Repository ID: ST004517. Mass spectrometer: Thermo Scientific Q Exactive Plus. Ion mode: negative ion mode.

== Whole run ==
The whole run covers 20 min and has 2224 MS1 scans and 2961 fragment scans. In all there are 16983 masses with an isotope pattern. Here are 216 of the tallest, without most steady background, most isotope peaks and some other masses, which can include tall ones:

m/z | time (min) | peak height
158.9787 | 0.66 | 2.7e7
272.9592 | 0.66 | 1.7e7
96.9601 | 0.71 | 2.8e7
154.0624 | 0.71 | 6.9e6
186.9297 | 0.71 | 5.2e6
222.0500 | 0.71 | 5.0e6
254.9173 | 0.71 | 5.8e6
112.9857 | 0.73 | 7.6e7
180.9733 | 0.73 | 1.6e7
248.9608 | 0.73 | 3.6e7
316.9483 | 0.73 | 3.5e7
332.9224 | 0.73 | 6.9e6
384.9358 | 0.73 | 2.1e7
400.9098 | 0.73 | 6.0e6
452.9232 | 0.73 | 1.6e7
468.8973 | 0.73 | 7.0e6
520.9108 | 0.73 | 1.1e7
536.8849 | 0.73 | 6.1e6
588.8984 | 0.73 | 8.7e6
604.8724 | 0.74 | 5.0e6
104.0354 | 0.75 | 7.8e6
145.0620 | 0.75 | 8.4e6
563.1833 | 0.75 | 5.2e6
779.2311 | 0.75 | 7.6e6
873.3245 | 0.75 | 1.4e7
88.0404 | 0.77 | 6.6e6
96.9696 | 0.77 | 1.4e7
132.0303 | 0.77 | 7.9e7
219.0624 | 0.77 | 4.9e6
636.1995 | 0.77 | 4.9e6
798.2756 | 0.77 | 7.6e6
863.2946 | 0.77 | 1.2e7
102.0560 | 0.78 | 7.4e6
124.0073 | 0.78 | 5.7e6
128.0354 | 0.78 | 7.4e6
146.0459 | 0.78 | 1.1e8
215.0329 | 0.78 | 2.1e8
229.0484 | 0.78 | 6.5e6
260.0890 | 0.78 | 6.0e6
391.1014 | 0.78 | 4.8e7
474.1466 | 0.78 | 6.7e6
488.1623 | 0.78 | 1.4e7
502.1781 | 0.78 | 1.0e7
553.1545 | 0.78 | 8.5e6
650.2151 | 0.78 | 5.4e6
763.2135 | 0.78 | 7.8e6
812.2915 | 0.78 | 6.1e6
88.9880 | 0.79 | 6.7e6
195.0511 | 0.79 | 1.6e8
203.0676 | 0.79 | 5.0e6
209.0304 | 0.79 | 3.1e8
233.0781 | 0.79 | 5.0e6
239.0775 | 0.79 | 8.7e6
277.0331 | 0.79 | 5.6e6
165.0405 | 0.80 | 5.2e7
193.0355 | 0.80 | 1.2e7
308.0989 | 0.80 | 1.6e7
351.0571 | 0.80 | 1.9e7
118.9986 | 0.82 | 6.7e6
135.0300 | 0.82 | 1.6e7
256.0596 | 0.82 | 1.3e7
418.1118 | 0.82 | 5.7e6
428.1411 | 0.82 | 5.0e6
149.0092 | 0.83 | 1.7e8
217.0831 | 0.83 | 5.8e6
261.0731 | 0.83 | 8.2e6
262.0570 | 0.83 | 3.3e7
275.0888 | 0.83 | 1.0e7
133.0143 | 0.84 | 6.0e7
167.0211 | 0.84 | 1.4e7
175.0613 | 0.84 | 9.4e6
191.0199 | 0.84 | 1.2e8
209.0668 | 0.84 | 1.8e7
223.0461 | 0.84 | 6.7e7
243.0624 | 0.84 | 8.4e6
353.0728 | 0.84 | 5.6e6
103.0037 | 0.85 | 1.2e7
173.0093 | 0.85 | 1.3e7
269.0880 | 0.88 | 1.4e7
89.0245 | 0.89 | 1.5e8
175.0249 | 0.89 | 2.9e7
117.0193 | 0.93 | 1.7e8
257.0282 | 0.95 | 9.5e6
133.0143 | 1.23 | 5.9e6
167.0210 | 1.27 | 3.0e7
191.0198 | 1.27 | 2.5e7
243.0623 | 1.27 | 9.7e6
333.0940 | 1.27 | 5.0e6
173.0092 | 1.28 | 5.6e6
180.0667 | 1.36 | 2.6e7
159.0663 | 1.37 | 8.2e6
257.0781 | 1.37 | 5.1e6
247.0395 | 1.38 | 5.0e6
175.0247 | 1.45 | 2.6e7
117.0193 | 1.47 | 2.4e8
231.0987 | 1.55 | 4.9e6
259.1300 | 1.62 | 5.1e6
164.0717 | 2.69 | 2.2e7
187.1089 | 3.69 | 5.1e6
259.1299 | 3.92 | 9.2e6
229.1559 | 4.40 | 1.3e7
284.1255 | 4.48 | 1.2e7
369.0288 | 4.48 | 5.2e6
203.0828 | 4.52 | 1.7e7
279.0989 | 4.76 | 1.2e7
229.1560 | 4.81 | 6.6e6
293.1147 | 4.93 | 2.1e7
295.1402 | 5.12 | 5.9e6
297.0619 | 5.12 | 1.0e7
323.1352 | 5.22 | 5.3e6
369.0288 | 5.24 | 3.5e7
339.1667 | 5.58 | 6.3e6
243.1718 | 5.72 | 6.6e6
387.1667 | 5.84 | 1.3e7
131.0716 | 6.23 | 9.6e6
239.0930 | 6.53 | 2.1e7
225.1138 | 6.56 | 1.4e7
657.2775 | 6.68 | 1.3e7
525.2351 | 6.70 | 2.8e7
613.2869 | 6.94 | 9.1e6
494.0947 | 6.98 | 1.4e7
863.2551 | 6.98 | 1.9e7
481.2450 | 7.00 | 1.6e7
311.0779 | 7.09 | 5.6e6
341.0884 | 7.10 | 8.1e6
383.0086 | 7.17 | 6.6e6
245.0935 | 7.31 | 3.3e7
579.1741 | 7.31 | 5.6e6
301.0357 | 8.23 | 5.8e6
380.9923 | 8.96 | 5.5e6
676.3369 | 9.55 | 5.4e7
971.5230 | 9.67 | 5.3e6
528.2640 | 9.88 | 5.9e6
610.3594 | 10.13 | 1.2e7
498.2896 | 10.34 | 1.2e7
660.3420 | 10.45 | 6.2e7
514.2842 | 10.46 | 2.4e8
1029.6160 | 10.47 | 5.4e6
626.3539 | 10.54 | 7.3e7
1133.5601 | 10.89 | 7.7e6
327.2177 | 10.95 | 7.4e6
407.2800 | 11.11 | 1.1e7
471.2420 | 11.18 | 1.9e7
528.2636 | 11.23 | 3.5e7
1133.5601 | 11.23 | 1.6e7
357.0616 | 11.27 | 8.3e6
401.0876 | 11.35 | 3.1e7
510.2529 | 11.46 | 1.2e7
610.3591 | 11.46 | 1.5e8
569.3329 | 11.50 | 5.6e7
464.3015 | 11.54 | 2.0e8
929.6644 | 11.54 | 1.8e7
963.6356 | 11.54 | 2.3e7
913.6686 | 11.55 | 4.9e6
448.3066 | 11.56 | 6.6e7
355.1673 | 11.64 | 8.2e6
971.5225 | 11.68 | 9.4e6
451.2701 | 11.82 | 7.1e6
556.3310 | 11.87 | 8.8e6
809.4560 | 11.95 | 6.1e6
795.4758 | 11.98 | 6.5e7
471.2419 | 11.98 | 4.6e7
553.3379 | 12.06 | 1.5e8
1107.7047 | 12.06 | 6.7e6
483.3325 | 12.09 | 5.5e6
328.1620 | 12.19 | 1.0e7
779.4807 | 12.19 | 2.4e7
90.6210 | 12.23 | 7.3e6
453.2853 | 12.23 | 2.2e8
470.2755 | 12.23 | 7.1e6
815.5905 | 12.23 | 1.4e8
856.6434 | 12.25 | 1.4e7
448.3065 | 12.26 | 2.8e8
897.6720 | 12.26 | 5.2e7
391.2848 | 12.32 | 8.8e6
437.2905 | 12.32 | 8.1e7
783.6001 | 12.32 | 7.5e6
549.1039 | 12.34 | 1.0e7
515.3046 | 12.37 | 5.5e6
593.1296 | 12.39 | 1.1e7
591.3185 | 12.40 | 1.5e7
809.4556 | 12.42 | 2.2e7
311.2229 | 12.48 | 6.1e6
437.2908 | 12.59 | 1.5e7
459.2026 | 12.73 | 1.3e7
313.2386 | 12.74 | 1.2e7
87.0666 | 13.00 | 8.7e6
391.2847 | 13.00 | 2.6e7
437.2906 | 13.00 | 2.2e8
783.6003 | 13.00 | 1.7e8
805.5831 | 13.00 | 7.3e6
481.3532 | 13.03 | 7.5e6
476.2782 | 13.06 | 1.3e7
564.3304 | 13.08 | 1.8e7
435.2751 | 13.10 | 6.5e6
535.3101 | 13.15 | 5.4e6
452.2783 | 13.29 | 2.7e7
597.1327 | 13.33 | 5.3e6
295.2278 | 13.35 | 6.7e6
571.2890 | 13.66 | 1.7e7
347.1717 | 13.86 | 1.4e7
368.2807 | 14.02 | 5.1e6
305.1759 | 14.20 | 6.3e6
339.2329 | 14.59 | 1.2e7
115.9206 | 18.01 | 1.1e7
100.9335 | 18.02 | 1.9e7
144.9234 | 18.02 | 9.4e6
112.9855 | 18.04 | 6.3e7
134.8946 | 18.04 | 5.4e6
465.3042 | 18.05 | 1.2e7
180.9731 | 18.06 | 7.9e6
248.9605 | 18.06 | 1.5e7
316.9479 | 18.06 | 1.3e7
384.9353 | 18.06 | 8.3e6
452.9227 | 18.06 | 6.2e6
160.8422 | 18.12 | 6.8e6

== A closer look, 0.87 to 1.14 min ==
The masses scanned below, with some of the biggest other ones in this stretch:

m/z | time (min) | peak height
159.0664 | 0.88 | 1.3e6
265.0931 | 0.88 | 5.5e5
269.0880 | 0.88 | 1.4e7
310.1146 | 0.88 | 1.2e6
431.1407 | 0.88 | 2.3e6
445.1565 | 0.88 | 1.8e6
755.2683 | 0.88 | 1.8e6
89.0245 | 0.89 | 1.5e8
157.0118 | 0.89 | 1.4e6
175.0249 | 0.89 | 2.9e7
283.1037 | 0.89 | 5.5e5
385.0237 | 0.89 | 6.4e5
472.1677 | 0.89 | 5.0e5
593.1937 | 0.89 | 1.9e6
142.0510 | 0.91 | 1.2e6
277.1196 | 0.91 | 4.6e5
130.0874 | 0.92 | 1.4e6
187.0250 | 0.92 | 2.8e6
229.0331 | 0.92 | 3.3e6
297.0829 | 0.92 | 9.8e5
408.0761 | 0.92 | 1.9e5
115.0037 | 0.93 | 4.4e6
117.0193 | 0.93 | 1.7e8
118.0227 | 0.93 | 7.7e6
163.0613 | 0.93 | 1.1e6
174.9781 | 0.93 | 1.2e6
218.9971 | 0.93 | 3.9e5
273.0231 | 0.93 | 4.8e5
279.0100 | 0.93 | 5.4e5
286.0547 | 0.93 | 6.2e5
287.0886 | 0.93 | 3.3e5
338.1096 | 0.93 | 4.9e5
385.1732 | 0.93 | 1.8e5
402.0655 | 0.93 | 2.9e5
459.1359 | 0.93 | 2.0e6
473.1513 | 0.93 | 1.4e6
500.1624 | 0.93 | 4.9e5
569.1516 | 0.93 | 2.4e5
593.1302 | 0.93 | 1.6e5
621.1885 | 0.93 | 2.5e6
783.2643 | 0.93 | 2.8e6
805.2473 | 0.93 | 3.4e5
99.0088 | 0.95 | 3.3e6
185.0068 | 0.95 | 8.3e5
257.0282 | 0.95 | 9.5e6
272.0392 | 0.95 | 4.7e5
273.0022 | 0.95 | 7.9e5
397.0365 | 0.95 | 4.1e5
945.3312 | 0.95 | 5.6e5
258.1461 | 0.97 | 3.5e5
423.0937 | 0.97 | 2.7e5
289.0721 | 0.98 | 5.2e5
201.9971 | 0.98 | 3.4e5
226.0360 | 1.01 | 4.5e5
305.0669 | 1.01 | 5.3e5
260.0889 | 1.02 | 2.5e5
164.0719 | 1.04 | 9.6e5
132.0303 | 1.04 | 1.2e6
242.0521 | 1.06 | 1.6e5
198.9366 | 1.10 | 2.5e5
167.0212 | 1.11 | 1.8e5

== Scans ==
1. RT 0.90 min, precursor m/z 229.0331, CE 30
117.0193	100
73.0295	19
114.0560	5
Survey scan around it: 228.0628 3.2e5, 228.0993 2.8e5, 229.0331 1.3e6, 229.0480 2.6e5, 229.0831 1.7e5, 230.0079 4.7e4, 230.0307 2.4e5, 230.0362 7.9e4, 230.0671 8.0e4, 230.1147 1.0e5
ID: Likely formula C7H12O7 ([M+Na-2H]-, ion C7H10NaO7-). Another ion of the same compound would help confirm this. Confidence 0.88.
Peaks: 73.0295: C3H5O2- (loss of C4H5NaO5) | 117.0193: C4H5O4- (loss of C3H5NaO3)

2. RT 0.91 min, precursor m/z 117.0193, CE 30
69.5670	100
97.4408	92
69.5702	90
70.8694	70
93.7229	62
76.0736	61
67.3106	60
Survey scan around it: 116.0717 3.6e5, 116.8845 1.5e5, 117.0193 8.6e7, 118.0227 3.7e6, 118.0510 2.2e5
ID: The ion is C4H5O4-. This scan alone may not settle the call. Some main peaks are unassigned, so the spectrum may be mixed.

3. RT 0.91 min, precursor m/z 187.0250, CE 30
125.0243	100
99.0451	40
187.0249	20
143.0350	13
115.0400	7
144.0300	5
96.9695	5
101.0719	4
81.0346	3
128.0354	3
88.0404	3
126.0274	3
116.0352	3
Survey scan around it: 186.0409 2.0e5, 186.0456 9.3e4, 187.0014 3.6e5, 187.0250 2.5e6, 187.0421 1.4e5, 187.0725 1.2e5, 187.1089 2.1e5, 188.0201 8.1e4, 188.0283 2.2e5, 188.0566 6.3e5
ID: Likely formula C7H8O6 ([M-H]-, ion C7H7O6-). Confidence 0.97.
Peaks: 99.0451: C5H7O2- (loss of C2O4) | 115.0400: C5H7O3- (loss of C2O3) | 125.0243: C6H5O3- (loss of CH2O3) | 143.0350: C6H7O4- (loss of CO2) | 187.0249: C7H7O6- precursor

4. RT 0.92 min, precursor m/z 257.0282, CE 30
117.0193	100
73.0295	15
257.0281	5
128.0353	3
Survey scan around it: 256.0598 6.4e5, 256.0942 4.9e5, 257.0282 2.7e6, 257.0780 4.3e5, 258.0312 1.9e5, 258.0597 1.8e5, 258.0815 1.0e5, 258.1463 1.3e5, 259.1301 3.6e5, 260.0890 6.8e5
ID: Elutes with scan 2, and together they fit one molecule, C4H6O4, as [M-H]- there and [2M+Na-2H]- here. The ion is then C8H10NaO8-.
Peaks: 73.0295: C3H5O2- (loss of C5H5NaO6) | 117.0193: C4H5O4- (loss of C4H5NaO4) | 257.0281: C8H10NaO8- precursor

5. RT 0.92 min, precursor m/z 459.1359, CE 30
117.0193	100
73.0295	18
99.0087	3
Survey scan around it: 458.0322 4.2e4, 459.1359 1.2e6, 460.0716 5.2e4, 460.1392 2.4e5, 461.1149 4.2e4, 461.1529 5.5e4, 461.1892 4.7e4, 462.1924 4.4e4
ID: Ion formula probably C16H27O15-. Confidence 0.76.
Peaks: 73.0295: C3H5O2- | 117.0193: C4H5O4-

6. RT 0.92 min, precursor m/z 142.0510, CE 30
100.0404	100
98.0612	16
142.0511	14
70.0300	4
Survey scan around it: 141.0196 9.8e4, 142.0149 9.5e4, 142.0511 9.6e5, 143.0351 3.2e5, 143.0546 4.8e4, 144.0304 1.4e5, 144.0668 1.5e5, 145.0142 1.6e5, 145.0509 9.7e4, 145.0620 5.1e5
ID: Likely formula C6H9NO3 ([M-H]-, ion C6H8NO3-). Confidence 0.99. Likely class: Carboxylic acids and derivatives.
Chance of each structure for C6H9NO3 [M-H]-: 1-acetylazetidine-2-carboxylic acid, CC(=O)N1CCC1C(=O)O (0.11) | 1-acetamidocyclopropane-1-carboxylic acid, CC(=O)NC1(C(=O)O)CC1 (0.06) | 2-acetamidobut-2-enoic acid, CC=C(NC(C)=O)C(=O)O (0.04) | not listed (0.79)
Peaks: 70.0300: C3H4NO- (loss of C3H4O2) | 98.0612: C5H8NO- (loss of CO2) | 100.0404: C4H6NO2- (loss of C2H2O) | 142.0511: C6H8NO3- precursor

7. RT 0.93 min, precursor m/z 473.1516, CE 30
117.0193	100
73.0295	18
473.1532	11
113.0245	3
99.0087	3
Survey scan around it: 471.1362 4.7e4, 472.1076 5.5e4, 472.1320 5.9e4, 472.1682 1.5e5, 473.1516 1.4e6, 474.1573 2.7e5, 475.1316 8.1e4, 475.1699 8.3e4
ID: Ion formula probably C17H29O15-. Confidence 0.55.
Peaks: 73.0295: C3H5O2- | 117.0193: C4H5O4- | 473.1532: C17H29O15- precursor

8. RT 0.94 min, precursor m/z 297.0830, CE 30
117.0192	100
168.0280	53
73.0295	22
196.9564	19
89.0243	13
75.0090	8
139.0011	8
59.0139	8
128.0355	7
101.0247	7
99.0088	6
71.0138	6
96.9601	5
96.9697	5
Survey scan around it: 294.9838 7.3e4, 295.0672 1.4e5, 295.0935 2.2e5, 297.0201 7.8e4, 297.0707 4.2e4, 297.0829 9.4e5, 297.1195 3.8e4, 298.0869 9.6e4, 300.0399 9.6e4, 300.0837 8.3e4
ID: The ion is C10H17O10-. Confidence 0.99.
Peaks: 59.0139: C2H3O2- | 71.0138: C3H3O2- | 73.0295: C3H5O2- | 75.0090: C2H3O3- | 89.0243: C3H5O3- | 99.0088: C4H3O3- (loss of C6H14O7) | 101.0247: C4H5O3- (loss of C6H12O7) | 117.0192: C4H5O4- (loss of C6H12O6)

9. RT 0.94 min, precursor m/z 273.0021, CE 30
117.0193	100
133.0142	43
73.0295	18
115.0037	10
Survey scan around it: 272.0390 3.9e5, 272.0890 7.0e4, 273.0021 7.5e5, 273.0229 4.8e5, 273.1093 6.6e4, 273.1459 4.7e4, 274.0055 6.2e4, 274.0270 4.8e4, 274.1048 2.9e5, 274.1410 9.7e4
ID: Candidate ion formulas, none certain: C6H10O10P- 0.70. Top candidate: [M-H]- of C6H11O10P. Assuming C6H10O10P-: fragment formulas: 133.0142 C4H5O5-, 117.0193 C4H5O4-, 115.0037 C4H3O4-, 73.0295 C3H5O2-.

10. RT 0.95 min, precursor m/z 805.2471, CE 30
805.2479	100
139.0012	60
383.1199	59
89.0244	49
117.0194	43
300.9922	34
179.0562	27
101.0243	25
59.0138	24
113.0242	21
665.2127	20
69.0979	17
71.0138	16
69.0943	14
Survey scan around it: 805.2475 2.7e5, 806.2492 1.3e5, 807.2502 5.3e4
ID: By mass alone: 117.0194 C4H5O4-, 113.0242 C5H5O3-, 101.0243 C4H5O3-, 89.0244 C3H5O3-, 71.0138 C3H3O2-, 59.0138 C2H3O2-. Commonly read as 113.0242 (hexuronic acid or hexose fragment), 89.0244 (lactate), though other structures fit.

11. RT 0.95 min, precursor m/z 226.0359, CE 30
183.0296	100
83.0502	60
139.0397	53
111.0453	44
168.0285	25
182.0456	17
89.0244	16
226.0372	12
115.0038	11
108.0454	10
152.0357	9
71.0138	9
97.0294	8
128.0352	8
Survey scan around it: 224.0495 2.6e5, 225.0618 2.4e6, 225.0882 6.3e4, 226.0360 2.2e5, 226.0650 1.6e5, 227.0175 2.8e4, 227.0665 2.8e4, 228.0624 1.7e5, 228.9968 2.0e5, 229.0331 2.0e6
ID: Likely formula C9H9NO6 ([M-H]-, ion C9H8NO6-). Confidence 0.86.
Peaks: 71.0138: C3H3O2- (loss of C6H5NO4) | 89.0244: C3H5O3- (loss of C6H3NO3) | 97.0294: C5H5O2- (loss of C4H3NO4) | 108.0454: C6H6NO- (loss of C3H2O5) | 111.0453: C6H7O2- (loss of C3HNO4) | 115.0038: C4H3O4- (loss of C5H5NO2) | 128.0352: C5H6NO3- (loss of C4H2O3) | 139.0397: C7H7O3- (loss of C2HNO3) | 152.0357: C7H6NO3- (loss of C2H2O3) | 182.0456: C8H8NO4- (loss of CO2) | 183.0296: C8H7O5- (loss of HNCO) | 226.0372: C9H8NO6- precursor

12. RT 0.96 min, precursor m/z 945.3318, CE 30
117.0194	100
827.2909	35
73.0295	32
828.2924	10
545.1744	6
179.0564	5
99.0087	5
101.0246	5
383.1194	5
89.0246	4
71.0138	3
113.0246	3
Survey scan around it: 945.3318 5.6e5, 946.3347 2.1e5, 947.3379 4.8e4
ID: By mass alone: 117.0194 C4H5O4-, 101.0246 C4H5O3-, 99.0087 C4H3O3-, 73.0295 C3H5O2-.

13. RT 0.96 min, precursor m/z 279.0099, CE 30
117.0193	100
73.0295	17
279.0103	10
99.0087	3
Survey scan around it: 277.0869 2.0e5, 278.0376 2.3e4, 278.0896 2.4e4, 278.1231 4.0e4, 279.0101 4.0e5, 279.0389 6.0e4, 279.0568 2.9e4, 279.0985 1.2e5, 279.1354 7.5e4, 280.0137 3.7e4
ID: By mass alone: 73.0295 C3H5O2-. Candidate ion formulas, none certain: C7H7N2O10- 0.36.

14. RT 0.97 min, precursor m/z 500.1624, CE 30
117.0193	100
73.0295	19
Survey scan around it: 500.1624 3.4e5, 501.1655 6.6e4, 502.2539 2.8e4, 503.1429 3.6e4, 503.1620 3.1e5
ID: The ion is C18H30NO15-. Confidence 0.96.
Peaks: 73.0295: C3H5O2- | 117.0193: C4H5O4-

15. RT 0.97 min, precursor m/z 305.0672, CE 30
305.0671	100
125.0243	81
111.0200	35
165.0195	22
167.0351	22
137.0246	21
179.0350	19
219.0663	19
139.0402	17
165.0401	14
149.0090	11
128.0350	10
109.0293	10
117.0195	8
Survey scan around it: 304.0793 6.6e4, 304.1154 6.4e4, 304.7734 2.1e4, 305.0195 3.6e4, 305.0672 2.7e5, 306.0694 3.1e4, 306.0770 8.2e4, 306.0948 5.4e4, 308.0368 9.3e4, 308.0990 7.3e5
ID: [M-H]- of C15H14O7: Epigallocatechin, Oc1cc(O)c2c(c1)OC(c1cc(O)c(O)c(O)c1)C(O)C2, or an isomer much like it. Confidence 0.93.
Chance of each structure for C15H14O7 [M-H]-: Epigallocatechin, Oc1cc(O)c2c(c1)OC(c1cc(O)c(O)c(O)c1)C(O)C2 (0.39) | not listed (0.61)
Peaks: 109.0293: C6H5O2- (loss of C9H8O5) | 117.0195: C4H5O4- (loss of C11H8O3) | 125.0243: C6H5O3- (loss of C9H8O4) | 137.0246: C7H5O3- (loss of C8H8O4) | 139.0402: C7H7O3- (loss of C8H6O4) | 149.0090: C4H5O6- (loss of C11H8O) | 165.0195: C8H5O4- (loss of C7H8O3) | 167.0351: C8H7O4- (loss of C7H6O3) | 179.0350: C9H7O4- (loss of C6H6O3) | 219.0663: C12H11O4- (loss of C3H2O3) | 305.0671: C15H13O7- precursor

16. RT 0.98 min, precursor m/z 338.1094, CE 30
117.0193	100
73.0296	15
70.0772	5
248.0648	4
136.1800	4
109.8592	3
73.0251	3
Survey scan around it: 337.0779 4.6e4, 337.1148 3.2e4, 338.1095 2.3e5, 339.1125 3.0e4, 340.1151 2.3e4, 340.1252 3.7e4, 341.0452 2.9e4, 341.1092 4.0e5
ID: Ion formula probably C12H20NO10-. Confidence 0.71.
Peaks: 73.0296: C3H5O2- | 117.0193: C4H5O4-

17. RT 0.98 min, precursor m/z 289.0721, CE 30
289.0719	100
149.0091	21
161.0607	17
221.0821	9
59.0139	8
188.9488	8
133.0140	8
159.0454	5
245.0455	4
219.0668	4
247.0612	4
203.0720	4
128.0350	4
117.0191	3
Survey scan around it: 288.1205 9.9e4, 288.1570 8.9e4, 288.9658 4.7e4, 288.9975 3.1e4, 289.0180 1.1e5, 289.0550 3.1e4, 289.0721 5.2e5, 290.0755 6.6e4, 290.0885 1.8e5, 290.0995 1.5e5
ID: [M-H]- of C15H14O6; probably epicatechin, Oc1cc(O)c2c(c1)OC(c1ccc(O)c(O)c1)C(O)C2 or a near isomer. Confidence 0.82.
Chance of each structure for C15H14O6 [M-H]-: epicatechin, Oc1cc(O)c2c(c1)OC(c1ccc(O)c(O)c1)C(O)C2 (0.48) | Oc1cc(O)c2c(c1)OC(c1cc(O)c(O)c(O)c1)CC2 (0.10) | 8-(3,4-dihydroxyphenyl)-3,4-dihydro-2H-chromene-3,5,7-triol, Oc1ccc(-c2c(O)cc(O)c3c2OCC(O)C3)cc1O (0.09) | 3`,4,4`,5,7-Pentahydroxyflavan, Oc1cc(O)c2c(c1)OC(c1ccc(O)c(O)c1)CC2O (0.05) | not listed (0.28)
Peaks: 59.0139: C2H3O2- | 117.0191: C4H5O4- (loss of C11H8O2) | 133.0140: C4H5O5- (loss of C11H8O) | 149.0091: C4H5O6- (loss of C11H8) | 159.0454: C10H7O2- (loss of C5H6O4) | 161.0607: C10H9O2- (loss of C5H4O4) | 203.0720: C12H11O3- (loss of C3H2O3) | 219.0668: C12H11O4- (loss of C3H2O2) | 245.0455: C13H9O5- (loss of C2H4O) | 247.0612: C13H11O5- (loss of C2H2O) | 289.0719: C15H13O6- precursor

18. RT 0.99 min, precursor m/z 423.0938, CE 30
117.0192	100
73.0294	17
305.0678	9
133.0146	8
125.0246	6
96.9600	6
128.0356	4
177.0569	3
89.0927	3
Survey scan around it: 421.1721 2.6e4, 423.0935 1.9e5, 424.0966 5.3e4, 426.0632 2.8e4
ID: Ion formula probably C19H19O11-. Confidence 0.69.
Peaks: 73.0294: C3H5O2- | 117.0192: C4H5O4- | 125.0246: C6H5O3- | 133.0146: C4H5O5- | 305.0678: C15H13O7- (loss of C4H6O4)

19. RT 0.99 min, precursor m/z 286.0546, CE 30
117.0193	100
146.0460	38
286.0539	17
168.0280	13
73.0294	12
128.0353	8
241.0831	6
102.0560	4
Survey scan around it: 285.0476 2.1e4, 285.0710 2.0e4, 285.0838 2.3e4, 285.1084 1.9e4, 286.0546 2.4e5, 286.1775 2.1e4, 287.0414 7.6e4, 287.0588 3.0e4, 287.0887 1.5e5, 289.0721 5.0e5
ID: [M-H+HCOONa]- of C8H13NO6; best candidate, uncertain: 2-(1-carboxyethylamino)pentanedioic acid, CC(NC(CCC(=O)O)C(=O)O)C(=O)O. Confidence 0.64. Likely class: Carboxylic acids and derivatives. Another ion of the same compound would help confirm this.
Peaks: 73.0294: C3H5O2- | 117.0193: C4H5O4- (loss of C5H8NNaO4) | 128.0353: C5H6NO3- (loss of C4H7NaO5) | 146.0460: C5H8NO4- (loss of C4H5NaO4) | 168.0280: C5H7NNaO4- (loss of C4H6O4) | 286.0539: C9H13NNaO8- precursor

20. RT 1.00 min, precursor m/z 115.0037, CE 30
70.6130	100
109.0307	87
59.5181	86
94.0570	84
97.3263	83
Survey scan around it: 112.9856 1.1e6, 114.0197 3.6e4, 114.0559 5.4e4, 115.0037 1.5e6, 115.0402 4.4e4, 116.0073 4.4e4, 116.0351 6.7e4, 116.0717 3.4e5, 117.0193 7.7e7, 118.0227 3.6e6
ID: The ion is C4H3O4-. This scan alone may not settle the call. Some main peaks are unassigned, so the spectrum may be mixed.

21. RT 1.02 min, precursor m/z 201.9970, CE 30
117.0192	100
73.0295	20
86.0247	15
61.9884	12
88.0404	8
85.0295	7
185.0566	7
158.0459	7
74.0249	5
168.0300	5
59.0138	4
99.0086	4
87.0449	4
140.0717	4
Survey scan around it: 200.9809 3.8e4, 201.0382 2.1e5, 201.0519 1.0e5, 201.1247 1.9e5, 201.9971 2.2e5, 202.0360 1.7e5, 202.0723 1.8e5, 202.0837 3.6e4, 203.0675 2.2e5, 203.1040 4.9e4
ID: By mass alone: 74.0249 C2H4NO2-. The spectrum may be mixed.

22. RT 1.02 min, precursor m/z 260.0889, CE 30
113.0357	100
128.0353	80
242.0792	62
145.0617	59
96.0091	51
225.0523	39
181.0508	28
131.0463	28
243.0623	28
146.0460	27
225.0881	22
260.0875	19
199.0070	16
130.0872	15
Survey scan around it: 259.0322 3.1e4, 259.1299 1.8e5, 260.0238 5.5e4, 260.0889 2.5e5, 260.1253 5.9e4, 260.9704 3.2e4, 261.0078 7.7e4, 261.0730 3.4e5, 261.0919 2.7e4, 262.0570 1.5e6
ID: Likely formula C9H15N3O6 ([M-H]-, ion C9H14N3O6-). Confidence 1.00.
Chance of each structure for C9H15N3O6 [M-H]-: Asn-Glu, NC(=O)CC(N)C(=O)NC(CCC(=O)O)C(=O)O (0.18) | aspartylglutamine, NC(=O)CCC(NC(=O)C(N)CC(=O)O)C(=O)O (0.07) | Aspartyl-Gamma-glutamate, NC(CCC(=O)NC(=O)C(N)CC(=O)O)C(=O)O (0.04) | not listed (0.71)
Peaks: 96.0091: C4H2NO2- (loss of C5H12N2O4) | 113.0357: C4H5N2O2- (loss of C5H9NO4) | 128.0353: C5H6NO3- (loss of C4H8N2O3) | 130.0872: C6H12NO2- (loss of C3H2N2O4) | 131.0463: C4H7N2O3- (loss of C5H7NO3) | 145.0617: C5H9N2O3- (loss of C4H5NO3) | 146.0460: C5H8NO4- (loss of C4H6N2O2) | 225.0523: C9H9N2O5- (loss of H2O + NH3) | 243.0623: C9H11N2O6- (loss of NH3) | 260.0875: C9H14N3O6- precursor

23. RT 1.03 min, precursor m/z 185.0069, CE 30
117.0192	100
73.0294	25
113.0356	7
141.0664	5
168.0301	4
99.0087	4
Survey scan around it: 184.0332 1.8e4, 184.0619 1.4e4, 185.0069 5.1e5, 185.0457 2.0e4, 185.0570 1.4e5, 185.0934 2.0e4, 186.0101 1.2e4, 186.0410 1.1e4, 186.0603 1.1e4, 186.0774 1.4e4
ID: Elutes with scan 2, and together they fit one molecule, C4H6O4, as [M-H]- there and [M-H+HCOONa]- here. That would make the ion C5H6NaO6-.
Peaks: 73.0294: C3H5O2- (loss of C2HNaO4) | 117.0192: C4H5O4- (loss of CHNaO2)

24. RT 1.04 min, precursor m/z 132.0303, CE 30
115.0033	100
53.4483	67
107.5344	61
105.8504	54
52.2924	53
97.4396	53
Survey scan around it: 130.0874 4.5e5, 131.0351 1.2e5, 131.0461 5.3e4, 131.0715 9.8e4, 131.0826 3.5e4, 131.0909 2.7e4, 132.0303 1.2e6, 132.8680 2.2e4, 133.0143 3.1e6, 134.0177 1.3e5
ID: The ion is C4H6NO4-. This scan alone may not settle the call. Some main peaks are unassigned, so the spectrum may be mixed.

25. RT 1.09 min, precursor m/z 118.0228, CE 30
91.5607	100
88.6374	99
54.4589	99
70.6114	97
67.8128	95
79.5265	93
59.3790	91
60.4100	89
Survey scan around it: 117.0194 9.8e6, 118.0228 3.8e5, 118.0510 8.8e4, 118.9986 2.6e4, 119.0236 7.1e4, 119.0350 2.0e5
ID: Ion formula probably C4H5O4-. The selected precursor is its M+1 isotope peak.

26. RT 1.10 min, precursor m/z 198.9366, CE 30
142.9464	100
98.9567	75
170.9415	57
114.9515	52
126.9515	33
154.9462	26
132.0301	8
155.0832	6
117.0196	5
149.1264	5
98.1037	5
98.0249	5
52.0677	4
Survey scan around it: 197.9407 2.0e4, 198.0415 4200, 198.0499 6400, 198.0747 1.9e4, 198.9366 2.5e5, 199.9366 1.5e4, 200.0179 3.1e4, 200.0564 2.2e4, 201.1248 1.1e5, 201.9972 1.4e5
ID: Reads as inorganic or metal-containing ion. Confidence 0.80.

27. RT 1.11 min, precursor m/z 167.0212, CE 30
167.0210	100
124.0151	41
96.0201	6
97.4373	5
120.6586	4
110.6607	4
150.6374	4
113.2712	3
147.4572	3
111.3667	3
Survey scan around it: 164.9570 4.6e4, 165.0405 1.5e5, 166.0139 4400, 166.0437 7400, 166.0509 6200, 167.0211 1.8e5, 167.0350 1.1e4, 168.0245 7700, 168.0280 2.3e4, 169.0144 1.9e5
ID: Likely formula C5H4N4O3 ([M-H]-, ion C5H3N4O3-). Confidence 0.98.
Chance of each structure for C5H4N4O3 [M-H]-: Uric acid, O=c1[nH]c(=O)c2[nH]c(O)nc2[nH]1 (0.22) | not listed (0.78)
Peaks: 96.0201: C3H2N3O- (loss of C2HNO2) | 124.0151: C4H2N3O2- (loss of HNCO) | 167.0210: C5H3N4O3- precursor

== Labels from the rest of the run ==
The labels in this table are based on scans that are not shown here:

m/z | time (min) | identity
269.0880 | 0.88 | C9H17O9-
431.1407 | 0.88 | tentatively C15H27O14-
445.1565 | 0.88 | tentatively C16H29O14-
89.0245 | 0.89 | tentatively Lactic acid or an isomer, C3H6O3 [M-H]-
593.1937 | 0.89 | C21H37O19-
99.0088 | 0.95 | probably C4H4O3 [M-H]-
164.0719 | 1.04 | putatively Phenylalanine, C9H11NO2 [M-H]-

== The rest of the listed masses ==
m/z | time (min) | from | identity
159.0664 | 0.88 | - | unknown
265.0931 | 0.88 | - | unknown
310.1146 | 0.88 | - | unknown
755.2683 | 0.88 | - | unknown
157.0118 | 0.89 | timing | probably [M-H+HCOONa]- of the molecule that gives 89.0245 (tentatively Lactic acid or an isomer)
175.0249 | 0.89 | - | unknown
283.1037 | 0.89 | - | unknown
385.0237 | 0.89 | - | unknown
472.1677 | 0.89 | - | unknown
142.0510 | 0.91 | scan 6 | probably C6H9NO3 [M-H]-
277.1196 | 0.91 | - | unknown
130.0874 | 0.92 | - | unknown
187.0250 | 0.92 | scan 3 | probably C7H8O6 [M-H]-
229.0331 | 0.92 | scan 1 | probably C7H12O7 [M+Na-2H]-
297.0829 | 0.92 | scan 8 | C10H17O10-
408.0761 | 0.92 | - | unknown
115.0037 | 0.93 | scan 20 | probably C4H3O4- (the spectrum may be mixed)
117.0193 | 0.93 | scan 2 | probably C4H5O4- (the spectrum may be mixed), which with 185.0068 and 257.0282 fits [M-H]- of C4H6O4
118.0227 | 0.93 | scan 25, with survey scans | probably an isotope peak of 117.0193
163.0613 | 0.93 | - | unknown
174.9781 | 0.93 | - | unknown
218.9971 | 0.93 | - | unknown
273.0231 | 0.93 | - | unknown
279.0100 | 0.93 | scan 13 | unknown
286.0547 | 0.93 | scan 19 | tentatively 2-(1-carboxyethylamino)pentanedioic acid, C8H13NO6 [M-H+HCOONa]-
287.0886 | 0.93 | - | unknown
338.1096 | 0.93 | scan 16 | tentatively C12H20NO10-
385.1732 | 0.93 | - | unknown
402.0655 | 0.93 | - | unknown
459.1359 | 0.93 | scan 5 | tentatively C16H27O15-
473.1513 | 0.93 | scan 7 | tentatively C17H29O15-
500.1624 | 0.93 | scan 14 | C18H30NO15-
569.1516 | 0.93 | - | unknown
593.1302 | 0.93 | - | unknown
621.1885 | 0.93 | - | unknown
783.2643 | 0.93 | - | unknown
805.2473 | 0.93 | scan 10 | unknown
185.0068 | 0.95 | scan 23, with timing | probably [M-H+HCOONa]- of the molecule that gives 117.0193 (C4H6O4)
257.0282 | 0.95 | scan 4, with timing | probably [2M+Na-2H]- of the molecule that gives 117.0193 (C4H6O4)
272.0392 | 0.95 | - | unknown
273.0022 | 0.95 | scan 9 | unknown
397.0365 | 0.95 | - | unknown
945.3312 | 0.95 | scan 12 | unknown
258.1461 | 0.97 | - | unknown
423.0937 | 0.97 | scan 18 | tentatively C19H19O11-
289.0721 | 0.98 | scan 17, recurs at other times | likely epicatechin or an isomer, C15H14O6 [M-H]- (perhaps background, or a peak's tail)
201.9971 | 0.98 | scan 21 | unknown
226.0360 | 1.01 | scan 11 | probably C9H9NO6 [M-H]-
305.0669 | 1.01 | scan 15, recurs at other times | Epigallocatechin or an isomer, C15H14O7 [M-H]- (perhaps background, or a peak's tail)
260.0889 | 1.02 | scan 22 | probably C9H15N3O6 [M-H]-
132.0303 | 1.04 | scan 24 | probably C4H6NO4- (the spectrum may be mixed)
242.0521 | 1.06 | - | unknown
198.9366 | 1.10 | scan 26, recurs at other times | probably an inorganic or metal-containing ion (perhaps background, or a peak's tail)
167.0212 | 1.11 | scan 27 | probably C5H4N4O3 [M-H]-

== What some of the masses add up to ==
- At 0.89 min, 2 masses probably come from one molecule, tentatively Lactic acid or an isomer (C3H6O3): 89.0245 [M-H]- and 157.0118 [M-H+HCOONa]-.
- At 0.93 min, 3 masses probably come from one molecule, C4H6O4: 117.0193 [M-H]-, 185.0068 [M-H+HCOONa]- and 257.0282 [2M+Na-2H]-.